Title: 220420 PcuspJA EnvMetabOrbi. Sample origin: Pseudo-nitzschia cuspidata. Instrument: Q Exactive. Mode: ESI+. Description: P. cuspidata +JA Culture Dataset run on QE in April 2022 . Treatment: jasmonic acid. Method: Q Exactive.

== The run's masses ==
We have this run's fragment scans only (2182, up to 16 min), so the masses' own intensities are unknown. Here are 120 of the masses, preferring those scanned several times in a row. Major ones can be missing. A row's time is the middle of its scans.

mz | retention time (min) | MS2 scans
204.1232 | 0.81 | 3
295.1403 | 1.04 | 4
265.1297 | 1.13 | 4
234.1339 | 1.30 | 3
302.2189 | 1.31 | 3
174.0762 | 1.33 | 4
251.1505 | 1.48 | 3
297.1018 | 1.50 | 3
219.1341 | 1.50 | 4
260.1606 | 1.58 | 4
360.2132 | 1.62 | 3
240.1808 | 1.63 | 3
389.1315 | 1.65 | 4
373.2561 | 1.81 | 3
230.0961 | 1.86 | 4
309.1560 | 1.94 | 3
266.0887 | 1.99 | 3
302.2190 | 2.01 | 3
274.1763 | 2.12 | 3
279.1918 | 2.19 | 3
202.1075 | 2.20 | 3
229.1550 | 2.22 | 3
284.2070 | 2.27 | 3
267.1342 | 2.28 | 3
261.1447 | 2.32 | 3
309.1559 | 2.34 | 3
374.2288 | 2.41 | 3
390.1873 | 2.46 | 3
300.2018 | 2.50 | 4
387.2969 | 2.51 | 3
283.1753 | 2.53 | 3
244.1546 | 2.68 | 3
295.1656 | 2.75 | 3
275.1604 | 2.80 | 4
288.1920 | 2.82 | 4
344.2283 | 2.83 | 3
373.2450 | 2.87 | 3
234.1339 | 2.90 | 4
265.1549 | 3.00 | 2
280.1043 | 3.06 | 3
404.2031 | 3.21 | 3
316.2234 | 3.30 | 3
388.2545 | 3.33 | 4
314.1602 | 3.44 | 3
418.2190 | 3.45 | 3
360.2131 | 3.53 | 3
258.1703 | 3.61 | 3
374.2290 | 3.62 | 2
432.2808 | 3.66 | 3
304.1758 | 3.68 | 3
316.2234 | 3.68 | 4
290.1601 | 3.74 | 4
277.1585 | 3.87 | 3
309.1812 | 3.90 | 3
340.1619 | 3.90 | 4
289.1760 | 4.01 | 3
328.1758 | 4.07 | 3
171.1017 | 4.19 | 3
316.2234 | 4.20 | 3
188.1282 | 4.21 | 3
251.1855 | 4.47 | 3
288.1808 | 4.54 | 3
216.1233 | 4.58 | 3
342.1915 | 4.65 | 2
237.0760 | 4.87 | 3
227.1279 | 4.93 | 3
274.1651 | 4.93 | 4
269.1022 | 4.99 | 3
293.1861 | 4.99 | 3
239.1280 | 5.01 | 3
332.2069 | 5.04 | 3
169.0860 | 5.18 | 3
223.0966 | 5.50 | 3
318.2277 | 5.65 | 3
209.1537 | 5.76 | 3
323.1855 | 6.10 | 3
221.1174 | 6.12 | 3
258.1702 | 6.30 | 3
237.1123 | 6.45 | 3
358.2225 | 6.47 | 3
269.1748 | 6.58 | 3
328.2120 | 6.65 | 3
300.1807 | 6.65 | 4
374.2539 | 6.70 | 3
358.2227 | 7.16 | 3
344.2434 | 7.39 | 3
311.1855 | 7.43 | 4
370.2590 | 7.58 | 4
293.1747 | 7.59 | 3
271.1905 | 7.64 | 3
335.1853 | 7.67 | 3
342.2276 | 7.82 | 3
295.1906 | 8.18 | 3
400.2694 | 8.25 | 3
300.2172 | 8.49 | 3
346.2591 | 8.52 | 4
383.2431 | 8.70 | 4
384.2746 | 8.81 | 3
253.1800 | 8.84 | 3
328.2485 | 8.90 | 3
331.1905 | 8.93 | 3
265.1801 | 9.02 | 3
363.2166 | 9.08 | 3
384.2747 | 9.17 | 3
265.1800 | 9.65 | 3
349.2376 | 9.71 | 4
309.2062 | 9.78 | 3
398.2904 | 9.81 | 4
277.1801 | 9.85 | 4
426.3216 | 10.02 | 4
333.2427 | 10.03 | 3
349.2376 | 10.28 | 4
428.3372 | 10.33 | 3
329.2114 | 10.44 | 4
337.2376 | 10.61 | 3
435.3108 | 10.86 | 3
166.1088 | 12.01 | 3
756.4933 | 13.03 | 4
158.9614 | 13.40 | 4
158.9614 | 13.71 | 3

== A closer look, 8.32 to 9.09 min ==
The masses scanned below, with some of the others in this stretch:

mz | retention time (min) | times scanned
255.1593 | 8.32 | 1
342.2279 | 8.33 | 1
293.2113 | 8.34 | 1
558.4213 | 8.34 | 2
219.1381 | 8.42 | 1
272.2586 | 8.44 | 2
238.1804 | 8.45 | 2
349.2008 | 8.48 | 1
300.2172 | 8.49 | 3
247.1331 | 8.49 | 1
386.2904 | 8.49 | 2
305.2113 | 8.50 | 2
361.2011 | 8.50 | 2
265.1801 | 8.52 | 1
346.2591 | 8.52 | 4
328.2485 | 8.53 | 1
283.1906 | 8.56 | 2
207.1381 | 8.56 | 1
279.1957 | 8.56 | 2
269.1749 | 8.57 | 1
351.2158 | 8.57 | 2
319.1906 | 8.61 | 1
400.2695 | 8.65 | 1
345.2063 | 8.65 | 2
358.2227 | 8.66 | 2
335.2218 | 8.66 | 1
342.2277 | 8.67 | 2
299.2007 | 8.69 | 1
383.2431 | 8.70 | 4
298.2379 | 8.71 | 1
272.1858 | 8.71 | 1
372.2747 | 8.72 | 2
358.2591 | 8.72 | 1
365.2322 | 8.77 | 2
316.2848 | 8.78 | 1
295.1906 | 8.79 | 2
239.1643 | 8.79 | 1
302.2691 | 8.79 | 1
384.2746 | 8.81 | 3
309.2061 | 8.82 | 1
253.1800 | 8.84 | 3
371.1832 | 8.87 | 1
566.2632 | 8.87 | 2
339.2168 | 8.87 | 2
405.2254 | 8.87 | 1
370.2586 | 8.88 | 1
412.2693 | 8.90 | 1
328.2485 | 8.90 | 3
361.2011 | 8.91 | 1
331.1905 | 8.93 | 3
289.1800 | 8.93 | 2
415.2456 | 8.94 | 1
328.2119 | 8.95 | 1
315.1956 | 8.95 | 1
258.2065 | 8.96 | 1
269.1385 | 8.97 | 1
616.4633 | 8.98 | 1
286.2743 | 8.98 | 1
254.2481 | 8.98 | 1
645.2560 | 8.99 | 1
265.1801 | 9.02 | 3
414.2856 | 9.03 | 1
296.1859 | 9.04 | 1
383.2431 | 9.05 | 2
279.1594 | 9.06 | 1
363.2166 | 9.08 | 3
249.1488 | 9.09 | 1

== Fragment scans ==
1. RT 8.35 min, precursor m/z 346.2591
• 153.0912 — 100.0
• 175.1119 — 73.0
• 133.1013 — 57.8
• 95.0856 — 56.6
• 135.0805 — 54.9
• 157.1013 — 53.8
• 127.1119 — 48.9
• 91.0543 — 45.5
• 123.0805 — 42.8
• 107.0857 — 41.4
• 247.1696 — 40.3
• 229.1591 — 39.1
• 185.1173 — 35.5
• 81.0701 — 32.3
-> The ion is C18H36NO5+. Confidence 0.99.
Assigned peaks: m/z 81.0701 C6H9+; m/z 91.0543 C7H7+; m/z 95.0856 C7H11+; m/z 107.0857 C8H11+; m/z 127.1119 C8H15O+; m/z 135.0805 C9H11O+; m/z 153.0912 C9H13O2+; m/z 157.1013 C12H13+; m/z 175.1119 C12H15O+; m/z 185.1173 C10H17O3+; m/z 229.1591 C16H21O+; m/z 247.1696 C16H23O2+

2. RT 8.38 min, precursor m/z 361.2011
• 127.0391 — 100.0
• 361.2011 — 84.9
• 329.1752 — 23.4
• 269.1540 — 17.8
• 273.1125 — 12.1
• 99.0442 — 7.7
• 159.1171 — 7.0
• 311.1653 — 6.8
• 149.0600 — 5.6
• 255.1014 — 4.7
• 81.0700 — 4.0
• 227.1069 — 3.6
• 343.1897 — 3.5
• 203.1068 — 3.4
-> The ion is C21H29O5+. Confidence 0.98.
Assigned peaks: m/z 99.0442 C5H7O2+; m/z 127.0391 C6H7O3+; m/z 149.0600 C9H9O2+; m/z 159.1171 C12H15+; m/z 269.1540 C18H21O2+ loss of C3H8O3; m/z 273.1125 C16H17O4+ loss of C5H12O; m/z 311.1653 C20H23O3+; m/z 329.1752 C20H25O4+ loss of CH4O; m/z 361.2011 precursor

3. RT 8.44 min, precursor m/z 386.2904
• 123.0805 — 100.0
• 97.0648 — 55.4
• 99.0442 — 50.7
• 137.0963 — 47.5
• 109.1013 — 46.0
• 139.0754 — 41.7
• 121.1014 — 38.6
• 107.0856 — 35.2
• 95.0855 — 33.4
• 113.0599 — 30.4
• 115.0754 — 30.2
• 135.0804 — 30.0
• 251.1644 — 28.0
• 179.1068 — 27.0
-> C21H40NO5+; most likely C21H36O5 as [M+NH4]+. No structure assigned. Confidence 0.96.
Assigned peaks: m/z 95.0855 C7H11+; m/z 97.0648 C6H9O+; m/z 99.0442 C5H7O2+; m/z 107.0856 C8H11+; m/z 109.1013 C8H13+; m/z 113.0599 C6H9O2+; m/z 115.0754 C6H11O2+; m/z 135.0804 C9H11O+; m/z 139.0754 C8H11O2+; m/z 179.1068 C11H15O2+

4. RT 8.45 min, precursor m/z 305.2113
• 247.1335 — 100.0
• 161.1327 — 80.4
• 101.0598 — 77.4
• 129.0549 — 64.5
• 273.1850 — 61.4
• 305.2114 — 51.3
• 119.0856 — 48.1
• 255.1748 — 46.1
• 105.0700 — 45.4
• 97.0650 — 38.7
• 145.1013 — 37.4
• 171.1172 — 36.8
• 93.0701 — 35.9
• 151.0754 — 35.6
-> The ion is C19H29O3+. Confidence 0.99.
Assigned peaks: m/z 93.0701 C7H9+; m/z 97.0650 C6H9O+; m/z 101.0598 C5H9O2+; m/z 105.0700 C8H9+; m/z 119.0856 C9H11+; m/z 129.0549 C6H9O3+; m/z 145.1013 C11H13+; m/z 151.0754 C9H11O2+; m/z 161.1327 C12H17+; m/z 171.1172 C13H15+; m/z 247.1335 C15H19O3+ loss of C4H10; m/z 255.1748 C18H23O+; m/z 273.1850 C18H25O2+ loss of CH4O; m/z 305.2114 precursor

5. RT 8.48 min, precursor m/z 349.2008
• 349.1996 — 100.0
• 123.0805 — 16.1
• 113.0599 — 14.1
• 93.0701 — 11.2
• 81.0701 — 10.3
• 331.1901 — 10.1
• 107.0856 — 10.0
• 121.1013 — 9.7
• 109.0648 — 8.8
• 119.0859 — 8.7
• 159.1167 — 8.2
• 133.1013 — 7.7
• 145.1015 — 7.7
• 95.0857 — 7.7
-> The ion is C20H29O5+. Confidence 0.99.
Assigned peaks: m/z 81.0701 C6H9+; m/z 93.0701 C7H9+; m/z 95.0857 C7H11+; m/z 107.0856 C8H11+; m/z 109.0648 C7H9O+; m/z 113.0599 C6H9O2+; m/z 119.0859 C9H11+; m/z 145.1015 C11H13+; m/z 159.1167 C12H15+; m/z 331.1901 C20H27O4+ loss of H2O; m/z 349.1996 precursor

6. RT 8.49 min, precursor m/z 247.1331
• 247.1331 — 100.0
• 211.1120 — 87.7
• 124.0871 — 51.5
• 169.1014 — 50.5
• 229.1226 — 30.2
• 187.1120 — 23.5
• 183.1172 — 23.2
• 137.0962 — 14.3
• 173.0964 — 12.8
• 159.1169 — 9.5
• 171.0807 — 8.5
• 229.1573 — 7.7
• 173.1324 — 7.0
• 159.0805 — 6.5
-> The ion is C15H19O3+. Confidence 1.00.
Assigned peaks: m/z 159.0805 C11H11O+ loss of C4H8O2; m/z 159.1169 C12H15+ loss of C3H4O3; m/z 169.1014 C13H13+ loss of C2H6O3; m/z 171.0807 C12H11O+ loss of C3H8O2; m/z 173.0964 C12H13O+ loss of C3H6O2; m/z 173.1324 C13H17+ loss of C2H2O3; m/z 183.1172 C14H15+ loss of CH2O2 + H2O; m/z 187.1120 C13H15O+ loss of C2H4O2; m/z 211.1120 C15H15O+ loss of 2 H2O; m/z 229.1226 C15H17O2+ loss of H2O; m/z 247.1331 precursor

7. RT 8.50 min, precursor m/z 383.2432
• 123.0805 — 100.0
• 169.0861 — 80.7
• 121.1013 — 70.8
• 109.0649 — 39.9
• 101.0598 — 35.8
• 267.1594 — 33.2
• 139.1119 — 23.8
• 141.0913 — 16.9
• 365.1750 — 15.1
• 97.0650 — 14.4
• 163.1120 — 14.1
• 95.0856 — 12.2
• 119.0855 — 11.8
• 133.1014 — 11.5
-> C21H35O6+; most likely C21H34O6 as [M+H]+. No structure assigned. Confidence 0.85.
Assigned peaks: m/z 95.0856 C7H11+; m/z 97.0650 C6H9O+; m/z 101.0598 C5H9O2+; m/z 109.0649 C7H9O+; m/z 119.0855 C9H11+; m/z 139.1119 C9H15O+; m/z 141.0913 C8H13O2+; m/z 163.1120 C11H15O+; m/z 169.0861 C9H13O3+; m/z 267.1594 C15H23O4+

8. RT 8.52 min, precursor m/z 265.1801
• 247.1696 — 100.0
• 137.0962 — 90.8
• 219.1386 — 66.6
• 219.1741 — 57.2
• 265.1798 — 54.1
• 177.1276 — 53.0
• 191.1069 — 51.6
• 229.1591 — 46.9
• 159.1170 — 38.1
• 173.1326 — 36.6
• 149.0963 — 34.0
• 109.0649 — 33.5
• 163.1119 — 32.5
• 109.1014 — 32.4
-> The ion is C16H25O3+. Confidence 1.00.
Assigned peaks: m/z 109.0649 C7H9O+; m/z 109.1014 C8H13+; m/z 149.0963 C10H13O+; m/z 159.1170 C12H15+; m/z 163.1119 C11H15O+; m/z 173.1326 C13H17+ loss of C3H8O3; m/z 177.1276 C12H17O+ loss of C4H8O2; m/z 191.1069 C12H15O2+ loss of C4H10O; m/z 219.1386 C14H19O2+ loss of C2H6O; m/z 219.1741 C15H23O+ loss of CH2O2; m/z 229.1591 C16H21O+ loss of 2 H2O; m/z 247.1696 C16H23O2+ loss of H2O; m/z 265.1798 precursor

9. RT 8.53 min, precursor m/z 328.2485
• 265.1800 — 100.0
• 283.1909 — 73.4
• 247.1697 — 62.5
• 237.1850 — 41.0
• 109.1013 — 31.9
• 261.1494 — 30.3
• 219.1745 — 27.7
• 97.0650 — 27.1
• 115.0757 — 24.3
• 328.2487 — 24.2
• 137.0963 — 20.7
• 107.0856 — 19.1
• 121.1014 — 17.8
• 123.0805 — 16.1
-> C18H34NO4+; most likely C18H30O4 as [M+NH4]+. No structure assigned. Confidence 0.84.
Assigned peaks: m/z 97.0650 C6H9O+; m/z 107.0856 C8H11+; m/z 109.1013 C8H13+; m/z 115.0757 C6H11O2+; m/z 219.1745 C15H23O+; m/z 237.1850 C15H25O2+ loss of C3H9NO2; m/z 247.1697 C16H23O2+; m/z 265.1800 C16H25O3+; m/z 283.1909 C16H27O4+ loss of C2H7N; m/z 328.2487 precursor

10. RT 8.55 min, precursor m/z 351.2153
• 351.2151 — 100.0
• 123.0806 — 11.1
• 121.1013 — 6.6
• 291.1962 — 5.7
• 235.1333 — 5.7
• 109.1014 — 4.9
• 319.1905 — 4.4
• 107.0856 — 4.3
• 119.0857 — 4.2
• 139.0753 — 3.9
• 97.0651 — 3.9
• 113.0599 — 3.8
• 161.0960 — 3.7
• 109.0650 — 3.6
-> C18H32NaO5+; most likely C18H32O5 as [M+Na]+. No structure assigned. This ion alone may not settle the call. Confidence 0.83.
Assigned peaks: m/z 97.0651 C6H9O+; m/z 107.0856 C8H11+; m/z 109.0650 C7H9O+; m/z 109.1014 C8H13+; m/z 113.0599 C6H9O2+; m/z 119.0857 C9H11+; m/z 139.0753 C8H11O2+; m/z 161.0960 C11H13O+; m/z 291.1962 C18H27O3+; m/z 351.2151 precursor

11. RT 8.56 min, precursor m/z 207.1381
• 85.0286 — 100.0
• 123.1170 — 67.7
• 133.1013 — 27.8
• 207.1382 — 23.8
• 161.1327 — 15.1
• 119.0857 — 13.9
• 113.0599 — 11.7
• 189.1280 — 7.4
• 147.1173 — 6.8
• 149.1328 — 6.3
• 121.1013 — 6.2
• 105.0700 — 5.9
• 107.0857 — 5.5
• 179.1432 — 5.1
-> The ion is C13H19O2+. Confidence 0.99.
Assigned peaks: m/z 85.0286 C4H5O2+; m/z 105.0700 C8H9+; m/z 107.0857 C8H11+; m/z 113.0599 C6H9O2+ loss of C7H10; m/z 119.0857 C9H11+ loss of C4H8O2; m/z 123.1170 C9H15+ loss of C4H4O2; m/z 147.1173 C11H15+ loss of C2H4O2; m/z 149.1328 C11H17+ loss of C2H2O2; m/z 161.1327 C12H17+ loss of CH2O2; m/z 179.1432 C12H19O+ loss of CO; m/z 189.1280 C13H17O+ loss of H2O; m/z 207.1382 precursor

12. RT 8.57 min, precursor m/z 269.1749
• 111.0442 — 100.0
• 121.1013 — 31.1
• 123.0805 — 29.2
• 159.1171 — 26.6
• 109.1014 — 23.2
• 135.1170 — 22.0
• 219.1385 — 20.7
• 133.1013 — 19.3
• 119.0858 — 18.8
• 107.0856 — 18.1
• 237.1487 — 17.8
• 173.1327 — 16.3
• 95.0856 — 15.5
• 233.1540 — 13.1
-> C15H25O4+; most likely C15H24O4 as [M+H]+. No structure assigned. Confidence 0.72.
Assigned peaks: m/z 95.0856 C7H11+; m/z 107.0856 C8H11+; m/z 109.1014 C8H13+; m/z 111.0442 C6H7O2+; m/z 119.0858 C9H11+; m/z 135.1170 C10H15+; m/z 159.1171 C12H15+; m/z 173.1327 C13H17+; m/z 219.1385 C14H19O2+; m/z 233.1540 C15H21O2+ loss of 2 H2O; m/z 237.1487 C14H21O3+ loss of CH4O

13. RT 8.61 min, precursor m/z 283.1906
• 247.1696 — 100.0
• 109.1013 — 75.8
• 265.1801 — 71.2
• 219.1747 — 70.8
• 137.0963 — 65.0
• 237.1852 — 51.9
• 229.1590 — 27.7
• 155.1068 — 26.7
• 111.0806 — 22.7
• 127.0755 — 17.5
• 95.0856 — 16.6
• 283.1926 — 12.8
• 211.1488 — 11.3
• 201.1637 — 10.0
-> The ion is C16H27O4+. Confidence 0.99.
Assigned peaks: m/z 95.0856 C7H11+; m/z 109.1013 C8H13+; m/z 111.0806 C7H11O+; m/z 127.0755 C7H11O2+; m/z 155.1068 C9H15O2+; m/z 201.1637 C15H21+; m/z 211.1488 C16H19+; m/z 219.1747 C15H23O+ loss of CH2O2 + H2O; m/z 229.1590 C16H21O+ loss of 3 H2O; m/z 237.1852 C15H25O2+ loss of CH2O2; m/z 247.1696 C16H23O2+ loss of 2 H2O; m/z 265.1801 C16H25O3+ loss of H2O; m/z 283.1926 precursor

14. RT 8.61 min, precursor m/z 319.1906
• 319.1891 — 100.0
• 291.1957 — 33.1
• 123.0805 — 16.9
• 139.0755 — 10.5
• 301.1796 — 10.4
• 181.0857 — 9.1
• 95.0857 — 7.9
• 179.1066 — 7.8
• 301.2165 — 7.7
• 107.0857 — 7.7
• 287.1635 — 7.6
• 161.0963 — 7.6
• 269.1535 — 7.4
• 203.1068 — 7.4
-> The ion is C19H27O4+. Confidence 0.99.
Assigned peaks: m/z 95.0857 C7H11+; m/z 107.0857 C8H11+; m/z 139.0755 C8H11O2+; m/z 161.0963 C11H13O+; m/z 179.1066 C11H15O2+; m/z 181.0857 C10H13O3+; m/z 203.1068 C13H15O2+; m/z 269.1535 C18H21O2+; m/z 287.1635 C18H23O3+ loss of CH4O; m/z 291.1957 C18H27O3+ loss of CO; m/z 301.1796 C19H25O3+ loss of H2O; m/z 319.1891 precursor

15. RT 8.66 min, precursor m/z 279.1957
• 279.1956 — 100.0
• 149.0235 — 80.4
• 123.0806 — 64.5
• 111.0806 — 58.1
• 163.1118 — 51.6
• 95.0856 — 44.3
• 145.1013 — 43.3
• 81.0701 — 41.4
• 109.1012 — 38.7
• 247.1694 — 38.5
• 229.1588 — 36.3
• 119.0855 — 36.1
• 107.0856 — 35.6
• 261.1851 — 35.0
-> The ion is C17H27O3+. Confidence 1.00.
Assigned peaks: m/z 81.0701 C6H9+; m/z 95.0856 C7H11+; m/z 107.0856 C8H11+; m/z 109.1012 C8H13+; m/z 111.0806 C7H11O+; m/z 119.0855 C9H11+; m/z 145.1013 C11H13+; m/z 163.1118 C11H15O+; m/z 229.1588 C16H21O+; m/z 247.1694 C16H23O2+ loss of CH4O; m/z 261.1851 C17H25O2+ loss of H2O; m/z 279.1956 precursor

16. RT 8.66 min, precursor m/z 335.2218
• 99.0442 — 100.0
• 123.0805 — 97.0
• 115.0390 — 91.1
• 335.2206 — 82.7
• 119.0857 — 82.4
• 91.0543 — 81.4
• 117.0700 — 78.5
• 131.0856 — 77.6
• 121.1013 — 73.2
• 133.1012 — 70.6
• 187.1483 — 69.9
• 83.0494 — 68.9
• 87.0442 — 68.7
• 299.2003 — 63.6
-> C20H31O4+; most likely C20H30O4 as [M+H]+. No structure assigned. Confidence 0.73.
Assigned peaks: m/z 83.0494 C5H7O+; m/z 87.0442 C4H7O2+; m/z 91.0543 C7H7+; m/z 99.0442 C5H7O2+; m/z 115.0390 C5H7O3+; m/z 117.0700 C9H9+; m/z 119.0857 C9H11+; m/z 131.0856 C10H11+; m/z 187.1483 C14H19+; m/z 299.2003 C20H27O2+ loss of 2 H2O; m/z 335.2206 precursor

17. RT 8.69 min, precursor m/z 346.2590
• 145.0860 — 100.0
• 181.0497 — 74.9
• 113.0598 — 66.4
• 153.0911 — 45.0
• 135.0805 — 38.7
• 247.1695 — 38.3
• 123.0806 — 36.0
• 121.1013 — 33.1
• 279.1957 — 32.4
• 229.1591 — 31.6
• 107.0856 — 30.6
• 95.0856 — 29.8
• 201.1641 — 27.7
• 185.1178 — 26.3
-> Comes out with scan 10, and together they fit one molecule, C18H32O5, as [M+Na]+ there and [M+NH4]+ here. The ion is then C18H36NO5+.
Assigned peaks: m/z 95.0856 C7H11+; m/z 107.0856 C8H11+; m/z 113.0598 C6H9O2+; m/z 135.0805 C9H11O+; m/z 145.0860 C7H13O3+; m/z 153.0911 C9H13O2+; m/z 185.1178 C10H17O3+; m/z 201.1641 C15H21+; m/z 229.1591 C16H21O+; m/z 247.1695 C16H23O2+; m/z 279.1957 C17H27O3+

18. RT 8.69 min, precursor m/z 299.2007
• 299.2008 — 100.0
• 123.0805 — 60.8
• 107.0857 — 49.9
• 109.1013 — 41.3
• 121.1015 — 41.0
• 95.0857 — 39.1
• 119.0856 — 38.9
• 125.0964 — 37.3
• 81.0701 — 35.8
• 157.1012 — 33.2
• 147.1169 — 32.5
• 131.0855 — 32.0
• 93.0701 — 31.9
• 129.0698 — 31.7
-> The ion is C20H27O2+. Confidence 1.00.
Assigned peaks: m/z 81.0701 C6H9+; m/z 93.0701 C7H9+; m/z 95.0857 C7H11+; m/z 107.0857 C8H11+; m/z 109.1013 C8H13+; m/z 119.0856 C9H11+; m/z 125.0964 C8H13O+; m/z 129.0698 C10H9+; m/z 131.0855 C10H11+; m/z 147.1169 C11H15+; m/z 157.1012 C12H13+; m/z 299.2008 precursor

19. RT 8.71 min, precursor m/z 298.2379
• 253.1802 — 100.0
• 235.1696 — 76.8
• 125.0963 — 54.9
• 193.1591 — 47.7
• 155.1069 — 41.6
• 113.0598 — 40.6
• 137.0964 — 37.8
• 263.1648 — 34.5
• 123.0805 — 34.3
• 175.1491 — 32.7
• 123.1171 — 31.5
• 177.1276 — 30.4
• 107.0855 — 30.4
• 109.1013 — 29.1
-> C17H32NO3+; most likely C17H28O3 as [M+NH4]+. No structure assigned. Confidence 0.83.
Assigned peaks: m/z 107.0855 C8H11+; m/z 109.1013 C8H13+; m/z 113.0598 C6H9O2+; m/z 123.1171 C9H15+; m/z 125.0963 C8H13O+; m/z 155.1069 C9H15O2+; m/z 193.1591 C13H21O+; m/z 235.1696 C15H23O2+; m/z 253.1802 C15H25O3+ loss of C2H7N

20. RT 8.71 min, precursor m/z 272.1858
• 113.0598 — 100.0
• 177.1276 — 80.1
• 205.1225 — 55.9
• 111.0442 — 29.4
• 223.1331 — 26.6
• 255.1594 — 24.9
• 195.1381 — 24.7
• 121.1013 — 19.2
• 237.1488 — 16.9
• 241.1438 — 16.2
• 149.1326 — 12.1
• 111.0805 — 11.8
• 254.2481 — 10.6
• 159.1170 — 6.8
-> The ion is C14H26NO4+. Confidence 1.00.
Assigned peaks: m/z 111.0442 C6H7O2+; m/z 111.0805 C7H11O+; m/z 113.0598 C6H9O2+; m/z 149.1326 C11H17+; m/z 159.1170 C12H15+; m/z 177.1276 C12H17O+; m/z 195.1381 C12H19O2+ loss of C2H7NO2; m/z 205.1225 C13H17O2+; m/z 223.1331 C13H19O3+; m/z 237.1488 C14H21O3+ loss of H2O + NH3; m/z 241.1438 C13H21O4+ loss of CH5N; m/z 255.1594 C14H23O4+ loss of NH3

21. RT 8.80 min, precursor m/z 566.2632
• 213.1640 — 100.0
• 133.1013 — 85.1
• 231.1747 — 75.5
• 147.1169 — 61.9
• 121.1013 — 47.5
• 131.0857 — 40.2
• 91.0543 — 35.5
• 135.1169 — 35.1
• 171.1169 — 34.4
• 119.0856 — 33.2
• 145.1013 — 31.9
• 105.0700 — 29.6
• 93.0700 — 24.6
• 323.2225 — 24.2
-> A weak lead: SQMG 16:4, C25H40O11S, [M+NH4]+. Confidence 0.56.
Assigned peaks: m/z 91.0543 C7H7+; m/z 93.0700 C7H9+; m/z 105.0700 C8H9+; m/z 119.0856 C9H11+; m/z 131.0857 C10H11+; m/z 135.1169 C10H15+; m/z 145.1013 C11H13+; m/z 147.1169 C11H15+; m/z 171.1169 C13H15+; m/z 213.1640 C16H21+; m/z 231.1747 C16H23O+; m/z 323.2225 C19H31O4+

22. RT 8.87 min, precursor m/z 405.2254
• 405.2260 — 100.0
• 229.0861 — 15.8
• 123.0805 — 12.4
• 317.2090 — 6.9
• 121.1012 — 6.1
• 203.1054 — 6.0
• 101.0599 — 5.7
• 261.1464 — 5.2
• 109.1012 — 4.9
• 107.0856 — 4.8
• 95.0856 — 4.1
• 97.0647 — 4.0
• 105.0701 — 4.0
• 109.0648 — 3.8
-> C21H34NaO6+; most likely C21H34O6 as [M+Na]+. No structure assigned. Confidence 0.91.
Assigned peaks: m/z 95.0856 C7H11+; m/z 97.0647 C6H9O+; m/z 101.0599 C5H9O2+; m/z 105.0701 C8H9+; m/z 107.0856 C8H11+; m/z 109.0648 C7H9O+; m/z 109.1012 C8H13+; m/z 203.1054 C11H16NaO2+; m/z 261.1464 C14H22NaO3+; m/z 317.2090 C18H30NaO3+ loss of C3H4O3; m/z 405.2260 precursor

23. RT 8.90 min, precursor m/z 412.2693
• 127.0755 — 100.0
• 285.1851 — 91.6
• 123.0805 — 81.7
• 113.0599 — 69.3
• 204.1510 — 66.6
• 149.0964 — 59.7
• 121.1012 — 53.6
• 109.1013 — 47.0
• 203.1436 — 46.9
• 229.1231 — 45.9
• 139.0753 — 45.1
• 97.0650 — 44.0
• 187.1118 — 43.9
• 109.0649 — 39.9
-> Tentative composition C22H38NO6+. Confidence 0.55.
Assigned peaks: m/z 97.0650 C6H9O+; m/z 109.0649 C7H9O+; m/z 109.1013 C8H13+; m/z 113.0599 C6H9O2+; m/z 127.0755 C7H11O2+; m/z 139.0753 C8H11O2+; m/z 149.0964 C10H13O+; m/z 187.1118 C13H15O+; m/z 203.1436 C14H19O+; m/z 204.1510 C14H20O+•; m/z 285.1851 C19H25O2+
Structure candidates for C22H34O6 [M+NH4]+, most likely first: Scabronine A, COC1CC2C3=C(C(C)C)CCC3(C(=O)O)CCC2(C)C2OC(O)C1C2OC: 13%; something else: 87%

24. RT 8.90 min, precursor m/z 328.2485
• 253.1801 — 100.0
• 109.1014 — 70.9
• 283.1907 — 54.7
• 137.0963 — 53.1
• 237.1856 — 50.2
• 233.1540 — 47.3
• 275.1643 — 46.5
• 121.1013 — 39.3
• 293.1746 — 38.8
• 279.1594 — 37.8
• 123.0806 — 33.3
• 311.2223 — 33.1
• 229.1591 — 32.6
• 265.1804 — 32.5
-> Tentative composition C18H34NO4+. Confidence 0.59.
Assigned peaks: m/z 109.1014 C8H13+; m/z 229.1591 C16H21O+; m/z 233.1540 C15H21O2+; m/z 237.1856 C15H25O2+ loss of C3H9NO2; m/z 253.1801 C15H25O3+ loss of C3H9NO; m/z 265.1804 C16H25O3+; m/z 283.1907 C16H27O4+ loss of C2H7N; m/z 311.2223 C18H31O4+ loss of NH3

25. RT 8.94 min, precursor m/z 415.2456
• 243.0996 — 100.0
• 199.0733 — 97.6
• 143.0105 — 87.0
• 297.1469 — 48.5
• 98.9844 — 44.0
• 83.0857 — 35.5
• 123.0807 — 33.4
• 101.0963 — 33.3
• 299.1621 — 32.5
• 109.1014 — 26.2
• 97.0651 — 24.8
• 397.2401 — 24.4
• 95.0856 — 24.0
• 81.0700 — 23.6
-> [M+H]+ of C18H39O8P; best candidate, uncertain: bis(2-butoxyethyl) 2-(3-hydroxybutoxy)ethyl phosphate, CCCCOCCOP(=O)(OCCOCCCC)OCCOCCC(C)O. Confidence 0.55. Likely class: Organic phosphoric acids and derivatives.
Assigned peaks: m/z 81.0700 C6H9+; m/z 83.0857 C6H11+; m/z 95.0856 C7H11+; m/z 97.0651 C6H9O+; m/z 98.9844 H4O4P+; m/z 101.0963 C6H13O+; m/z 109.1014 C8H13+; m/z 143.0105 C2H8O5P+; m/z 199.0733 C6H16O5P+; m/z 243.0996 C8H20O6P+; m/z 297.1469 C12H26O6P+; m/z 299.1621 C12H28O6P+
Structure candidates for C18H39O8P [M+H]+, most likely first: bis(2-butoxyethyl) 2-(3-hydroxybutoxy)ethyl phosphate, CCCCOCCOP(=O)(OCCOCCCC)OCCOCCC(C)O: 55%; bis(2-butoxyethyl) 2-(4-hydroxybutoxy)ethyl phosphate, CCCCOCCOP(=O)(OCCOCCCC)OCCOCCCCO: 10%; bis(2-butoxyethyl) 2-(1-hydroxybutoxy)ethyl phosphate, CCCCOCCOP(=O)(OCCOCCCC)OCCOC(O)CCC: 5%; bis(2-butoxyethyl) 2-(2-hydroxybutoxy)ethyl phosphate, CCCCOCCOP(=O)(OCCOCCCC)OCCOCC(O)CC (in silico): 4%; something else: 26%

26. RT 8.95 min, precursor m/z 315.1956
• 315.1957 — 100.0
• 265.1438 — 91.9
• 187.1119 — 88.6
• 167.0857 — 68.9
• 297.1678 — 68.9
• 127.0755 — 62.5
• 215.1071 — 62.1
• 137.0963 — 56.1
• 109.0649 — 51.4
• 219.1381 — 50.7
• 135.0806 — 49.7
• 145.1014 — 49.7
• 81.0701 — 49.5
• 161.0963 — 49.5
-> The ion is C20H27O3+. Confidence 1.00.
Assigned peaks: m/z 81.0701 C6H9+; m/z 109.0649 C7H9O+; m/z 127.0755 C7H11O2+; m/z 135.0806 C9H11O+; m/z 145.1014 C11H13+; m/z 161.0963 C11H13O+; m/z 167.0857 C13H11+; m/z 187.1119 C13H15O+; m/z 215.1071 C14H15O2+; m/z 219.1381 C14H19O2+ loss of C6H8O; m/z 315.1957 precursor
Structure candidates for C20H26O3 [M+H]+, most likely first: 4-Oxoretinoic acid, CC(C=CC1=C(C)C(=O)CCC1(C)C)=CC=CC(C)=CC(=O)O: 12%; something else: 88%

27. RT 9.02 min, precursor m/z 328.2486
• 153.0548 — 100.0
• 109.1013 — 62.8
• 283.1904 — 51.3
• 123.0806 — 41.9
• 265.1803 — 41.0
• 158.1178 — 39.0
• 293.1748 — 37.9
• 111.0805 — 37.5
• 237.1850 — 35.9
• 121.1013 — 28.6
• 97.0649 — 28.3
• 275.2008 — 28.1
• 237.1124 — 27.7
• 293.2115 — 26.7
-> Tentative composition C18H34NO4+. Confidence 0.78.
Assigned peaks: m/z 97.0649 C6H9O+; m/z 109.1013 C8H13+; m/z 111.0805 C7H11O+; m/z 153.0548 C8H9O3+; m/z 158.1178 C8H16NO2+; m/z 237.1850 C15H25O2+ loss of C3H9NO2; m/z 265.1803 C16H25O3+; m/z 275.2008 C18H27O2+ loss of 2 H2O + NH3; m/z 283.1904 C16H27O4+ loss of C2H7N; m/z 293.2115 C18H29O3+ loss of H2O + NH3

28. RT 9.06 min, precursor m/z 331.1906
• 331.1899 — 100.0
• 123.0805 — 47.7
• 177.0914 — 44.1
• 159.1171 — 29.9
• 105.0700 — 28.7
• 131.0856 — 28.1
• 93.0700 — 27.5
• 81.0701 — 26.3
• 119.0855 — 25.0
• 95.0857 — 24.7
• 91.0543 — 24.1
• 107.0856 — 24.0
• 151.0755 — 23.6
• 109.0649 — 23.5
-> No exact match. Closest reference: 4-Androsten-11beta-ol-3,17-dione, CC12CC(O)C3C(CCC4=CC(=O)CCC43C)C1CCC2=O ([M+H]+ 303.1955), shifted by +27.9949 (+CO). Ion C20H27O4+, neutral C20H26O4. The link is tentative.
Assigned peaks: m/z 81.0701 C6H9+; m/z 91.0543 C7H7+; m/z 93.0700 C7H9+; m/z 95.0857 C7H11+; m/z 105.0700 C8H9+; m/z 107.0856 C8H11+; m/z 109.0649 C7H9O+; m/z 119.0855 C9H11+; m/z 131.0856 C10H11+; m/z 151.0755 C9H11O2+; m/z 159.1171 C12H15+; m/z 177.0914 C11H13O2+; m/z 331.1899 precursor

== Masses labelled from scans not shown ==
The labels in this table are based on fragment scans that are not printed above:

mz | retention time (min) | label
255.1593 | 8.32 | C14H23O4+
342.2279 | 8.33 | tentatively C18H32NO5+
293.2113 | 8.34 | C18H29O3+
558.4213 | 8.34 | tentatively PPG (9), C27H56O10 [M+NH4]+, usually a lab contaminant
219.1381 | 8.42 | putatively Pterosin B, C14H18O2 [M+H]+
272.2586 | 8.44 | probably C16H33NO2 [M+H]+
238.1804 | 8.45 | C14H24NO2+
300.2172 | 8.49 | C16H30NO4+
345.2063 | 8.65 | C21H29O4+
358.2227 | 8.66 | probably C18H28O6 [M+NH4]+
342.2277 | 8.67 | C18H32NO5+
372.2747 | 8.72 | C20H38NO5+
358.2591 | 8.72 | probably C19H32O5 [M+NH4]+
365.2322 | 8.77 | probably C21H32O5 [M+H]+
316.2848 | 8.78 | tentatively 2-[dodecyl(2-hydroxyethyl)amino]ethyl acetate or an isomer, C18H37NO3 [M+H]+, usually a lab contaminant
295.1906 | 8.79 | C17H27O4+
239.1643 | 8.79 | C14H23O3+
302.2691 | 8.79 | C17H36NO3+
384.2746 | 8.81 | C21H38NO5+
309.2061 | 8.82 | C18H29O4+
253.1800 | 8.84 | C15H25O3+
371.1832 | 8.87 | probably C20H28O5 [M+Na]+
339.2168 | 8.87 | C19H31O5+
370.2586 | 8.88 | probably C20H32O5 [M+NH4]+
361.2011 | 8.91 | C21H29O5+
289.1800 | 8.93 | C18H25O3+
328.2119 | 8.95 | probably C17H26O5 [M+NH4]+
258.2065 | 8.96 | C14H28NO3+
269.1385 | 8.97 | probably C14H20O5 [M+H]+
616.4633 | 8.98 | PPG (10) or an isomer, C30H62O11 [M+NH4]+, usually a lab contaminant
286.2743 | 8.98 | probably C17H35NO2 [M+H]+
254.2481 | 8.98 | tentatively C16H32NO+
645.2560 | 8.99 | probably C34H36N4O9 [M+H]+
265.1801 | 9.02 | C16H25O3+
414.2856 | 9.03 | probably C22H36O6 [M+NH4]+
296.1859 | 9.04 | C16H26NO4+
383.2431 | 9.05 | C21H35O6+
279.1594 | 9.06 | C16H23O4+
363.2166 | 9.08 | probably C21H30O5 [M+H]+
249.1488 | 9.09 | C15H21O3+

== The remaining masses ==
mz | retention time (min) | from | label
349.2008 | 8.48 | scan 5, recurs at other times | C20H29O5+ (perhaps background, or a peak's tail)
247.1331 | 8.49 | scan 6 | C15H19O3+
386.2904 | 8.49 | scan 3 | probably C21H36O5 [M+NH4]+
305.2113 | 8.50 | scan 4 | C19H29O3+
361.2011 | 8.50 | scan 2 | C21H29O5+
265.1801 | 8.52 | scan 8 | C16H25O3+
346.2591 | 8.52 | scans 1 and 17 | probably C18H32O5 [M+NH4]+
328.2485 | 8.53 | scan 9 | probably C18H30O4 [M+NH4]+
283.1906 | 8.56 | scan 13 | C16H27O4+
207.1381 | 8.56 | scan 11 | C13H19O2+
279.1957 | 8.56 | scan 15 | C17H27O3+
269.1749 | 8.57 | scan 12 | probably C15H24O4 [M+H]+
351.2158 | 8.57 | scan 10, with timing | probably [M+Na]+ of the molecule that gives 346.2591 (C18H32O5)
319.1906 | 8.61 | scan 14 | C19H27O4+
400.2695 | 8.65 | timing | probably [M+NH4]+ of the molecule that gives 383.2431 (C21H34O6)
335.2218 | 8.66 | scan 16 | probably C20H30O4 [M+H]+
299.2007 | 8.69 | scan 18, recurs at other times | C20H27O2+ (perhaps background, or a peak's tail)
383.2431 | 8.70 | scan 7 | probably C21H34O6 [M+H]+
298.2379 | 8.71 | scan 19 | probably C17H28O3 [M+NH4]+
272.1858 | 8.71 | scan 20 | C14H26NO4+
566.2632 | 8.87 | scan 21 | tentatively SQMG 16:4, C25H40O11S [M+NH4]+
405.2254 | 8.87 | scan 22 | probably C21H34O6 [M+Na]+
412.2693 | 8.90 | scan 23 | tentatively C22H38NO6+
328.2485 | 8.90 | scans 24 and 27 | tentatively C18H34NO4+
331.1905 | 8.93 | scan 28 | probably C20H26O4 [M+H]+
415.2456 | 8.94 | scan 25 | tentatively bis(2-butoxyethyl) 2-(3-hydroxybutoxy)ethyl phosphate, C18H39O8P [M+H]+, usually a lab contaminant
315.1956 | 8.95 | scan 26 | C20H27O3+

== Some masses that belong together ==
- At 8.52 min, 2 masses probably come from one molecule, C18H32O5: 346.2591 [M+NH4]+ and 351.2158 [M+Na]+.
- At 8.70 min, 2 masses probably come from one molecule, C21H34O6: 383.2431 [M+H]+ and 400.2695 [M+NH4]+.